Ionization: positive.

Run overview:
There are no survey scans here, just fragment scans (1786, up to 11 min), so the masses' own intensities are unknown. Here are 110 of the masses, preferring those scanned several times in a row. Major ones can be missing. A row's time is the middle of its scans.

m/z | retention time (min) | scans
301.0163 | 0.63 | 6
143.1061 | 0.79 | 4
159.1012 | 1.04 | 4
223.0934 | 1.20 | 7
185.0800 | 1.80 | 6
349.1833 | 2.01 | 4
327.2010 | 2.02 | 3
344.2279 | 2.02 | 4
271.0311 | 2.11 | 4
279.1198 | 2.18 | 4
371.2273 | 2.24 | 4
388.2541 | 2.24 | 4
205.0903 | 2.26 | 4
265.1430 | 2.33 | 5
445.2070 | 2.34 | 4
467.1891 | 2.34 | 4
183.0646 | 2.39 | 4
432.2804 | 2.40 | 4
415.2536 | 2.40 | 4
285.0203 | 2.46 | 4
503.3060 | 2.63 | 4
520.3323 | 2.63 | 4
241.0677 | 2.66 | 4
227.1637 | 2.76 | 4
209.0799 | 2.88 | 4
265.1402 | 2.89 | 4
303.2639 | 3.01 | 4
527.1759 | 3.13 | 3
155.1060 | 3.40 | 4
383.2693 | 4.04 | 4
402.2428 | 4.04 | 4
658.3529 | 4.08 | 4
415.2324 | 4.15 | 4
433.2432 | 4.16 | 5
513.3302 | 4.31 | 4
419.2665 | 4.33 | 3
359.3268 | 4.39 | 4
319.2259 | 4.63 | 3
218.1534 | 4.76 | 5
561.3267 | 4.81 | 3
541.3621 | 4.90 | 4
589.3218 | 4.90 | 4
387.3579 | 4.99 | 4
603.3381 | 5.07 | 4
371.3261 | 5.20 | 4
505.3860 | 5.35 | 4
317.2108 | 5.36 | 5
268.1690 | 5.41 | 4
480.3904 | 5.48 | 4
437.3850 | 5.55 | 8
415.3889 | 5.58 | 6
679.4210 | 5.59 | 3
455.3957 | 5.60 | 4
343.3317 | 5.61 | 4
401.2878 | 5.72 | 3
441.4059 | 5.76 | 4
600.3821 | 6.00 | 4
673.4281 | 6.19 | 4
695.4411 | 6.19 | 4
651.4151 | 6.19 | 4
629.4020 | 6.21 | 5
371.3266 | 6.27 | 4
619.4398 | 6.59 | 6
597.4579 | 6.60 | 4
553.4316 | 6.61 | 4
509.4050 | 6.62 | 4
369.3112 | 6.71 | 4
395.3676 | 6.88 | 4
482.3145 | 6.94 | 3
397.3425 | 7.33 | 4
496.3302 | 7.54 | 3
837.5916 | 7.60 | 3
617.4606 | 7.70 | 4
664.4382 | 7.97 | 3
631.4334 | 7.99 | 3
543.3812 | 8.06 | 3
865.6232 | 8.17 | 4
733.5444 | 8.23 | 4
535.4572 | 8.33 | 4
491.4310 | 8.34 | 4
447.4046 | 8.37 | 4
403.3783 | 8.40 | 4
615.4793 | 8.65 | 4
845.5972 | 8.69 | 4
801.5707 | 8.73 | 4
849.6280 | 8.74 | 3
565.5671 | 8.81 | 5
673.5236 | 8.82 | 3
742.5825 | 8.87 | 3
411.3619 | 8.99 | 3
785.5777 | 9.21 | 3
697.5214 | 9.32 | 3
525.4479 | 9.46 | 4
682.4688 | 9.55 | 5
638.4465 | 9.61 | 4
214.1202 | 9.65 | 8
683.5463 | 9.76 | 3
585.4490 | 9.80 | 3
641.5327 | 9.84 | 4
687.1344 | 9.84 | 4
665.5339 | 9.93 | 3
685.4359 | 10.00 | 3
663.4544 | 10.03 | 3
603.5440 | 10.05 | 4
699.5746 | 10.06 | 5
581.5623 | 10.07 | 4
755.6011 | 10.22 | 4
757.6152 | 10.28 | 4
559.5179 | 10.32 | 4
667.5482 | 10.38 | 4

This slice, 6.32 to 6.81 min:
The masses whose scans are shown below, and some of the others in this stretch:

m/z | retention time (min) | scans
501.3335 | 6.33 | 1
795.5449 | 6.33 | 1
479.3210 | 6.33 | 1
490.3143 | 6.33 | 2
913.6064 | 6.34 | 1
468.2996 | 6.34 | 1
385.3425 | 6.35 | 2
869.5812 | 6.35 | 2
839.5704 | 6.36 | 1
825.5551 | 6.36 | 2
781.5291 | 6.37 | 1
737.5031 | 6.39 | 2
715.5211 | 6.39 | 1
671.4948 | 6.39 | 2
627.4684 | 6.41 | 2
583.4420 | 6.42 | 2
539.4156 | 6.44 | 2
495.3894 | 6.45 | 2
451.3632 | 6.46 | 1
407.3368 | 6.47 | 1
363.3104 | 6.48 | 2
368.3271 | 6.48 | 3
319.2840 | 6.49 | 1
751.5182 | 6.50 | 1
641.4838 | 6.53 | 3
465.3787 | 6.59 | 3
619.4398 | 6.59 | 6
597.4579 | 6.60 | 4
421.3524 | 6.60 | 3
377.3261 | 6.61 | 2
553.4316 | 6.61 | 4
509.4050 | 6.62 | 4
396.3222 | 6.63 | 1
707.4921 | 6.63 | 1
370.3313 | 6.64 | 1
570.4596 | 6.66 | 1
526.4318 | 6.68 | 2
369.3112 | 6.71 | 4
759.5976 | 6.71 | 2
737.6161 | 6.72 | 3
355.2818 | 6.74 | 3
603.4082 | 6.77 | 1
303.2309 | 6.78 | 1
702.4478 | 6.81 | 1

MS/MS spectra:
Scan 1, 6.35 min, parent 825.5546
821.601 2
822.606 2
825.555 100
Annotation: Ion formula probably C40H82NaO15+. This ion alone may not settle the call.

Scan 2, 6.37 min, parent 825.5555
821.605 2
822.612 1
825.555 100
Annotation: Ion formula probably C40H82NaO15+. This ion alone may not settle the call.

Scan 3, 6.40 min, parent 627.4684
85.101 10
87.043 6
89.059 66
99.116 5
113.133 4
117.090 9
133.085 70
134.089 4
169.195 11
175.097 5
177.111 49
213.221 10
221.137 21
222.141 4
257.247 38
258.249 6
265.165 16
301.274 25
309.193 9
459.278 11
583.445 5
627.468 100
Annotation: Low-mass fragments fit 169.195 C12H25+, 133.085 C6H13O3+, 99.116 C7H15+, 89.059 C4H9O2+, 85.101 C6H13+. Often a marker: 133.085 (polyethylene glycol unit), 89.059 (polyethylene glycol unit); isomers are possible.

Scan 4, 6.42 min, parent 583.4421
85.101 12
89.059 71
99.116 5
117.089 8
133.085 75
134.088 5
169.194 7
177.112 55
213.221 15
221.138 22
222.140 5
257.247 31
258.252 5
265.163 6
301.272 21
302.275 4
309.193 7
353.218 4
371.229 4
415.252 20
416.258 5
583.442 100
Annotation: [M+H]+ of C30H62O10; a weak lead is Polidocanol, CCCCCCCCCCCCOCCOCCOCCOCCOCCOCCOCCOCCOCCO or something close to it. Likely class: Organooxygen compounds.
Peaks: 583.442: C30H63O10+ (precursor) | 415.252: C18H39O10+ | 301.272: C18H37O3+ | 265.163: C12H25O6+ | 257.247: C16H33O2+ | 221.138: C10H21O5+ | 213.221: C14H29O+ | 169.194: C12H25+ | 133.085: C6H13O3+ | 99.116: C7H15+ | 89.059: C4H9O2+ | 85.101: C6H13+

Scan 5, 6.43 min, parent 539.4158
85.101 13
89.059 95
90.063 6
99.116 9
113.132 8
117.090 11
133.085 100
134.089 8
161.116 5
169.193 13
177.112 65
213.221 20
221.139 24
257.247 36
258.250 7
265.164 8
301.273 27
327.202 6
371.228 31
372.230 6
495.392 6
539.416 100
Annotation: Formula candidates: C28H59O9+, score 0.62. The first would be C28H58O9 as [M+H]+. Assuming C28H59O9+: fragments: 301.273 C18H37O3+, 265.164 C12H25O6+, 257.247 C16H33O2+, 213.221 C14H29O+, 161.116 C8H17O3+, 133.085 C6H13O3+, 117.090 C6H13O2+, 113.132 C8H17+, 99.116 C7H15+, 89.059 C4H9O2+, 85.101 C6H13+.

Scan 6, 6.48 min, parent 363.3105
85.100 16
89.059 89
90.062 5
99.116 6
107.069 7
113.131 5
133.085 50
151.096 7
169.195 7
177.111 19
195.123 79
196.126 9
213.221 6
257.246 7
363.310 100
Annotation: [M+H]+ of C20H42O5; a weak lead is 3,6,9,12-Tetraoxatetracosan-1-ol, CCCCCCCCCCCCOCCOCCOCCOCCO or something close to it. Likely class: Organooxygen compounds.
Possible structures for C20H42O5 [M+H]+ (probability): 3,6,9,12-Tetraoxatetracosan-1-ol, CCCCCCCCCCCCOCCOCCOCCOCCO, p=41% | not listed, p=59%
Peaks: 363.310: C20H43O5+ (precursor) | 257.246: C16H33O2+ | 213.221: C14H29O+ | 169.195: C12H25+ | 151.096: C6H15O4+ | 113.131: C8H17+ | 107.069: C4H11O3+ | 99.116: C7H15+ | 85.100: C6H13+

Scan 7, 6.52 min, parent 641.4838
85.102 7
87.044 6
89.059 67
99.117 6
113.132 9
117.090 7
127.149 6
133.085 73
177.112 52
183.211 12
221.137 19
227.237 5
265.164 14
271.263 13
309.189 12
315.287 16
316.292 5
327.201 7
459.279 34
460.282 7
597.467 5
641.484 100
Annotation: [M+H]+ of C33H68O11; a weak lead is C13-Alcohol-10-ethoxylate, CCCCCCCCCCCCCOCCOCCOCCOCCOCCOCCOCCOCCOCCOCCO or something close to it.
Possible structures for C33H68O11 [M+H]+ (probability): C13-Alcohol-10-ethoxylate, CCCCCCCCCCCCCOCCOCCOCCOCCOCCOCCOCCOCCOCCOCCO, p=34% | CC(C)CCCCCCCCCCOCCOCCOCCOCCOCCOCCOCCOCCOCCOCCO, p=3% | not listed, p=63%
Peaks: 641.484: C33H69O11+ (precursor) | 459.279: C20H43O11+ | 315.287: C19H39O3+ | 309.189: C14H29O7+ | 265.164: C12H25O6+ | 227.237: C15H31O+ | 221.137: C10H21O5+ | 183.211: C13H27+ | 133.085: C6H13O3+ | 117.090: C6H13O2+ | 113.132: C8H17+ | 99.117: C7H15+ | 89.059: C4H9O2+ | 87.044: C4H7O2+

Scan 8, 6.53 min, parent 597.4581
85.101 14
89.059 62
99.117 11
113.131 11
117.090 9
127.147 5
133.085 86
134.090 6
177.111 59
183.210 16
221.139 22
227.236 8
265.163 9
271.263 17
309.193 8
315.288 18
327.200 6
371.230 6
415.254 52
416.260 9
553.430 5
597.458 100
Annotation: Low-mass fragments fit 133.085 C6H13O3+, 127.147 C9H19+, 117.090 C6H13O2+, 99.117 C7H15+, 89.059 C4H9O2+, 85.101 C6H13+. Often a marker: 133.085 (polyethylene glycol unit), 89.059 (polyethylene glycol unit); isomers are possible.

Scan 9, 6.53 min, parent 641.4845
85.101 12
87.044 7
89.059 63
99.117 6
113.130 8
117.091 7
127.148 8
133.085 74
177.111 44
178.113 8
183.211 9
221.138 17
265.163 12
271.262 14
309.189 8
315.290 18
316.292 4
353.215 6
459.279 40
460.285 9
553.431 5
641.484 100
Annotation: [M+H]+ of C33H68O11; a weak lead is C13-Alcohol-10-ethoxylate, CCCCCCCCCCCCCOCCOCCOCCOCCOCCOCCOCCOCCOCCOCCO or something close to it.
Possible structures for C33H68O11 [M+H]+ (probability): C13-Alcohol-10-ethoxylate, CCCCCCCCCCCCCOCCOCCOCCOCCOCCOCCOCCOCCOCCOCCO, p=34% | CC(C)CCCCCCCCCCOCCOCCOCCOCCOCCOCCOCCOCCOCCOCCO, p=3% | not listed, p=63%
Peaks: 641.484: C33H69O11+ (precursor) | 459.279: C20H43O11+ | 353.215: C16H33O8+ | 309.189: C14H29O7+ | 271.262: C17H35O2+ | 265.163: C12H25O6+ | 133.085: C6H13O3+ | 127.148: C9H19+ | 117.091: C6H13O2+ | 99.117: C7H15+ | 89.059: C4H9O2+ | 87.044: C4H7O2+ | 85.101: C6H13+

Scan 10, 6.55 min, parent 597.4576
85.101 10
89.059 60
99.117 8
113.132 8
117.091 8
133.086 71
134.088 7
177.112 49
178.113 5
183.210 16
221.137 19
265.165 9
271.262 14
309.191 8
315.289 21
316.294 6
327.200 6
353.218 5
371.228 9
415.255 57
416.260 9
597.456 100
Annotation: Likely formula C31H64O10 ([M+H]+, ion C31H65O10+).
Possible structures for C31H64O10 [M+H]+ (probability): CCCCCCCCCCCCCOCCOCCOCCOCCOCCOCCOCCOCCOCCO, p=35% | CCCCCCCCCCC(C)COCCOCCOCCOCCOCCOCCOCCOCCOCCO, p=4% | CC(C)CCCCCCCCCCOCCOCCOCCOCCOCCOCCOCCOCCOCCO, p=4% | CCCCCCCC(CCCCC)OCCOCCOCCOCCOCCOCCOCCOCCOCCO, p=3% | not listed, p=54%
Peaks: 597.456: C31H65O10+ (precursor) | 327.200: C14H31O8+ | 315.289: C19H39O3+ | 271.262: C17H35O2+ | 221.137: C10H21O5+ | 183.210: C13H27+ | 133.086: C6H13O3+ | 117.091: C6H13O2+ | 113.132: C8H17+ | 99.117: C7H15+ | 89.059: C4H9O2+ | 85.101: C6H13+

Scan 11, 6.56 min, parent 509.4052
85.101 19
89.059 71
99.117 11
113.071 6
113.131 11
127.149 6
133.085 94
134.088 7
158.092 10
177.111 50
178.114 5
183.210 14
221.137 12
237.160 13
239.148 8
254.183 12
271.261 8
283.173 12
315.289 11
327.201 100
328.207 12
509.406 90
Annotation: Formula candidates: C27H57O8+, score 0.65. The first would be C27H56O8 as [M+H]+. Assuming C27H57O8+: fragment formulas: 327.201 C14H31O8+, 315.289 C19H39O3+, 283.173 C12H27O7+, 271.261 C17H35O2+, 239.148 C10H23O6+, 183.210 C13H27+, 113.131 C8H17+, 99.117 C7H15+, 85.101 C6H13+.

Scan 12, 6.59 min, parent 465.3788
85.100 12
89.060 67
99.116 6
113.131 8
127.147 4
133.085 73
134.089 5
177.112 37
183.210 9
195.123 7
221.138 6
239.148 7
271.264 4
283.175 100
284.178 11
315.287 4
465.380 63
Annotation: Low-mass fragments fit 113.131 C8H17+, 99.116 C7H15+, 89.060 C4H9O2+, 85.100 C6H13+. Often a marker: 89.060 (polyethylene glycol unit); isomers are possible.

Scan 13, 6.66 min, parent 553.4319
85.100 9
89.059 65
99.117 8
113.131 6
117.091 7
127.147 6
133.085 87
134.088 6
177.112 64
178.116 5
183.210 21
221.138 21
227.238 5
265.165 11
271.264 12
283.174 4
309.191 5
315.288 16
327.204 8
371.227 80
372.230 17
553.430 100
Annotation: Likely formula C29H60O9 ([M+H]+, ion C29H61O9+). This scan alone may not settle the call.
Peaks: 553.430: C29H61O9+ (precursor) | 315.288: C19H39O3+ | 283.174: C12H27O7+ | 221.138: C10H21O5+ | 183.210: C13H27+ | 133.085: C6H13O3+ | 127.147: C9H19+ | 117.091: C6H13O2+ | 89.059: C4H9O2+ | 85.100: C6H13+

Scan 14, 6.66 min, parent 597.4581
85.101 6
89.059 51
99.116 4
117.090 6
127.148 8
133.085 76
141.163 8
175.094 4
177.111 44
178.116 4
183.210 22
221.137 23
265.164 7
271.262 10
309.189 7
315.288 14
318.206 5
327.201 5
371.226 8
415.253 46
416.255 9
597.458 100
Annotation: Formula candidates: C31H65O10+, score 0.72. The first would be C31H64O10 as [M+H]+. Assuming C31H65O10+: fragment formulas: 415.253 C18H39O10+, 371.226 C16H35O9+, 315.288 C19H39O3+, 309.189 C14H29O7+, 271.262 C17H35O2+, 265.164 C12H25O6+, 221.137 C10H21O5+, 183.210 C13H27+, 141.163 C10H21+, 133.085 C6H13O3+, 127.148 C9H19+, 117.090 C6H13O2+, 99.116 C7H15+, 89.059 C4H9O2+, 85.101 C6H13+.

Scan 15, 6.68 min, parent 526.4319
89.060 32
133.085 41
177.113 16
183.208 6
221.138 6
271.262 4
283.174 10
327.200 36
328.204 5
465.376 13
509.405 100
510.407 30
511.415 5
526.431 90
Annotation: Ion formula probably C27H60NO8+. This ion alone may not settle the call.
Peaks: 526.431: C27H60NO8+ (precursor) | 465.376: C25H53O7+ loss of C2H7NO | 327.200: C14H31O8+ | 283.174: C12H27O7+ | 271.262: C17H35O2+

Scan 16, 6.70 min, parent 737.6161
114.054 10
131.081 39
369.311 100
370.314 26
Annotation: Ion formula probably C42H81N4O6+.
Peaks: 369.311: C24H39N3+• | 131.081: C5H11N2O2+ | 114.054: C5H8NO2+

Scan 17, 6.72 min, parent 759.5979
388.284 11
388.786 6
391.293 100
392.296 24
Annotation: Likely formula C21H40N2O3 ([2M+Na]+, ion C42H80N4NaO6+). This ion alone may not settle the call.
Peaks: 391.293: C23H39N2O3+

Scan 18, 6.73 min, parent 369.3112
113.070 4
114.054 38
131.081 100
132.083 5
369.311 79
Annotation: Appears at about the same time as scan 17, and the two masses fit one molecule, C21H40N2O3, as [2M+Na]+ there and [M+H]+ here. Without that clue: Formula candidates: C21H41N2O3+, score 0.87. Assuming C21H41N2O3+: fragment formulas: 131.081 C5H11N2O2+, 114.054 C5H8NO2+, 113.070 C5H9N2O+.

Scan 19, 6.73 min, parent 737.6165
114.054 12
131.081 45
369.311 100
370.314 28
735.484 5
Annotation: Comes out with scan 17, and the two masses fit one molecule, C21H40N2O3, as [2M+Na]+ there and [2M+H]+ here. The ion is then C42H81N4O6+.
Peaks: 369.311: C24H39N3+• | 131.081: C5H11N2O2+ | 114.054: C5H8NO2+

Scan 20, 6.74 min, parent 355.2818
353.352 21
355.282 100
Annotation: Composition C19H40NaO4+; not identified further. This ion alone may not settle the call.

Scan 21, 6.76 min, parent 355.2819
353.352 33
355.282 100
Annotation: Ion formula probably C19H40NaO4+. This ion alone may not settle the call.

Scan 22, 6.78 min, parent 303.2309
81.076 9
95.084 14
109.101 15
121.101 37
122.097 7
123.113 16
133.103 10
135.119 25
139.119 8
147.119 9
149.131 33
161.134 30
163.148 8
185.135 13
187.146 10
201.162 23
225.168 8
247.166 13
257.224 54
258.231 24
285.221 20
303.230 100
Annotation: Composition C20H31O2+; not identified further.
Possible structures for C20H30O2 [M+H]+ (probability): (5xi,9xi,13alpha)-Pimara-7,15-dien-18-oic acid, C=CC1(C)CCC2C(=CCC3C(C)(C(=O)O)CCCC23C)C1, p=10% | not listed, p=90%
Peaks: 303.230: C20H31O2+ (precursor) | 285.221: C20H29O+ loss of H2O | 257.224: C19H29+ loss of CH2O2 | 201.162: C15H21+ | 187.146: C14H19+ | 163.148: C12H19+ | 149.131: C11H17+ | 121.101: C9H13+ | 109.101: C8H13+ | 95.084: C7H11+

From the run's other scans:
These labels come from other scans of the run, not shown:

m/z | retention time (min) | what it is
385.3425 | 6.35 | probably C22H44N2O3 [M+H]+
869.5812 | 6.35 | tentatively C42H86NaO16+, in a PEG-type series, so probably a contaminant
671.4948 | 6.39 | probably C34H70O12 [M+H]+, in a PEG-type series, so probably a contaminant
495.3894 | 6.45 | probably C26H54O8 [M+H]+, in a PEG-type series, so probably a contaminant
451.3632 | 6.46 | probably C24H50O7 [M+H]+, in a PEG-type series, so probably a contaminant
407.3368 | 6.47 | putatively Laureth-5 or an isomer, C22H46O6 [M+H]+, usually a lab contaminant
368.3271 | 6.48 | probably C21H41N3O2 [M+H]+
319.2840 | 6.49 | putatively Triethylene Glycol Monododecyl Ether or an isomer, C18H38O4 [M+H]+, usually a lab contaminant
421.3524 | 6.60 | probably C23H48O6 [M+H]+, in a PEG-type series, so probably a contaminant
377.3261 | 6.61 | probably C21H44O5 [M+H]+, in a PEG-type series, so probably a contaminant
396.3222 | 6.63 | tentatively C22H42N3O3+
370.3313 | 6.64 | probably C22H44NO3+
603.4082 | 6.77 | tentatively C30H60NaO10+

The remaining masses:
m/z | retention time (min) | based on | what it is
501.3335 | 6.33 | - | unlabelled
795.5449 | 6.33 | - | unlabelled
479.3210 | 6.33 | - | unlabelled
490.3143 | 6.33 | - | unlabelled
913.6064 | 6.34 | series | likely a PEG-type polymer or detergent, one of a series 44.026 Da apart in neutral mass
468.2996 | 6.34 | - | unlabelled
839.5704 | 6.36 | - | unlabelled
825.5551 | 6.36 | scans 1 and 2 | tentatively C40H82NaO15+, in a PEG-type series, so probably a contaminant
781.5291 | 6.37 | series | likely a PEG-type polymer or detergent, one of a series 44.026 Da apart in neutral mass
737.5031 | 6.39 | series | likely a PEG-type polymer or detergent, one of a series 44.026 Da apart in neutral mass
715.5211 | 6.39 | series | likely a PEG-type polymer or detergent, one of a series 44.026 Da apart in neutral mass
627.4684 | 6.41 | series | likely a PEG-type polymer or detergent, one of a series 44.026 Da apart in neutral mass
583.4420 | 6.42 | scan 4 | tentatively Polidocanol or an isomer, C30H62O10 [M+H]+, usually a lab contaminant
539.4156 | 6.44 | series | likely a PEG-type polymer or detergent, one of a series 44.026 Da apart in neutral mass
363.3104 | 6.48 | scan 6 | tentatively 3,6,9,12-Tetraoxatetracosan-1-ol or an isomer, C20H42O5 [M+H]+, usually a lab contaminant
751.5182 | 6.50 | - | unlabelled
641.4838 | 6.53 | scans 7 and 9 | tentatively C13-Alcohol-10-ethoxylate or an isomer, C33H68O11 [M+H]+, usually a lab contaminant
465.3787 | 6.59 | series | likely a PEG-type polymer or detergent, one of a series 44.026 Da apart in neutral mass
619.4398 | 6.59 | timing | probably [M+Na]+ of the molecule that gives 597.4579 (C31H64O10), in a PEG-type series, so probably a contaminant
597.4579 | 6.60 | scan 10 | probably C31H64O10 [M+H]+, in a PEG-type series, so probably a contaminant
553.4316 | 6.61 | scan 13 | probably C29H60O9 [M+H]+, in a PEG-type series, so probably a contaminant
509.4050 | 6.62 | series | likely a PEG-type polymer or detergent, one of a series 44.026 Da apart in neutral mass
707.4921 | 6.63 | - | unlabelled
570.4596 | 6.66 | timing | probably [M+NH4]+ of the molecule that gives 553.4316 (C29H60O9), in a PEG-type series, so probably a contaminant
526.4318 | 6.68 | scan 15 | tentatively C27H60NO8+
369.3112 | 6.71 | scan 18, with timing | probably [M+H]+ of the molecule that gives 759.5976 (C21H40N2O3)
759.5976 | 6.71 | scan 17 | probably C21H40N2O3 [2M+Na]+
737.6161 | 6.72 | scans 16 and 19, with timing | probably [2M+H]+ of the molecule that gives 759.5976 (C21H40N2O3)
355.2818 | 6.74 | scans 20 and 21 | probably C19H40NaO4+
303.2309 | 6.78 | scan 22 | C20H31O2+
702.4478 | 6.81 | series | likely a PEG-type polymer or detergent, one of a series 44.026 Da apart in neutral mass

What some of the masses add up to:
- At 6.60 min, 2 masses probably come from one molecule, C31H64O10, in a PEG-type series, so probably a contaminant: 597.4579 [M+H]+ and 619.4398 [M+Na]+.
- At 6.61 min, 2 masses probably come from one molecule, C29H60O9, in a PEG-type series, so probably a contaminant: 553.4316 [M+H]+ and 570.4596 [M+NH4]+.
- At 6.71 min, 3 masses probably come from one molecule, C21H40N2O3: 759.5976 [2M+Na]+, 369.3112 [M+H]+ and 737.6161 [2M+H]+.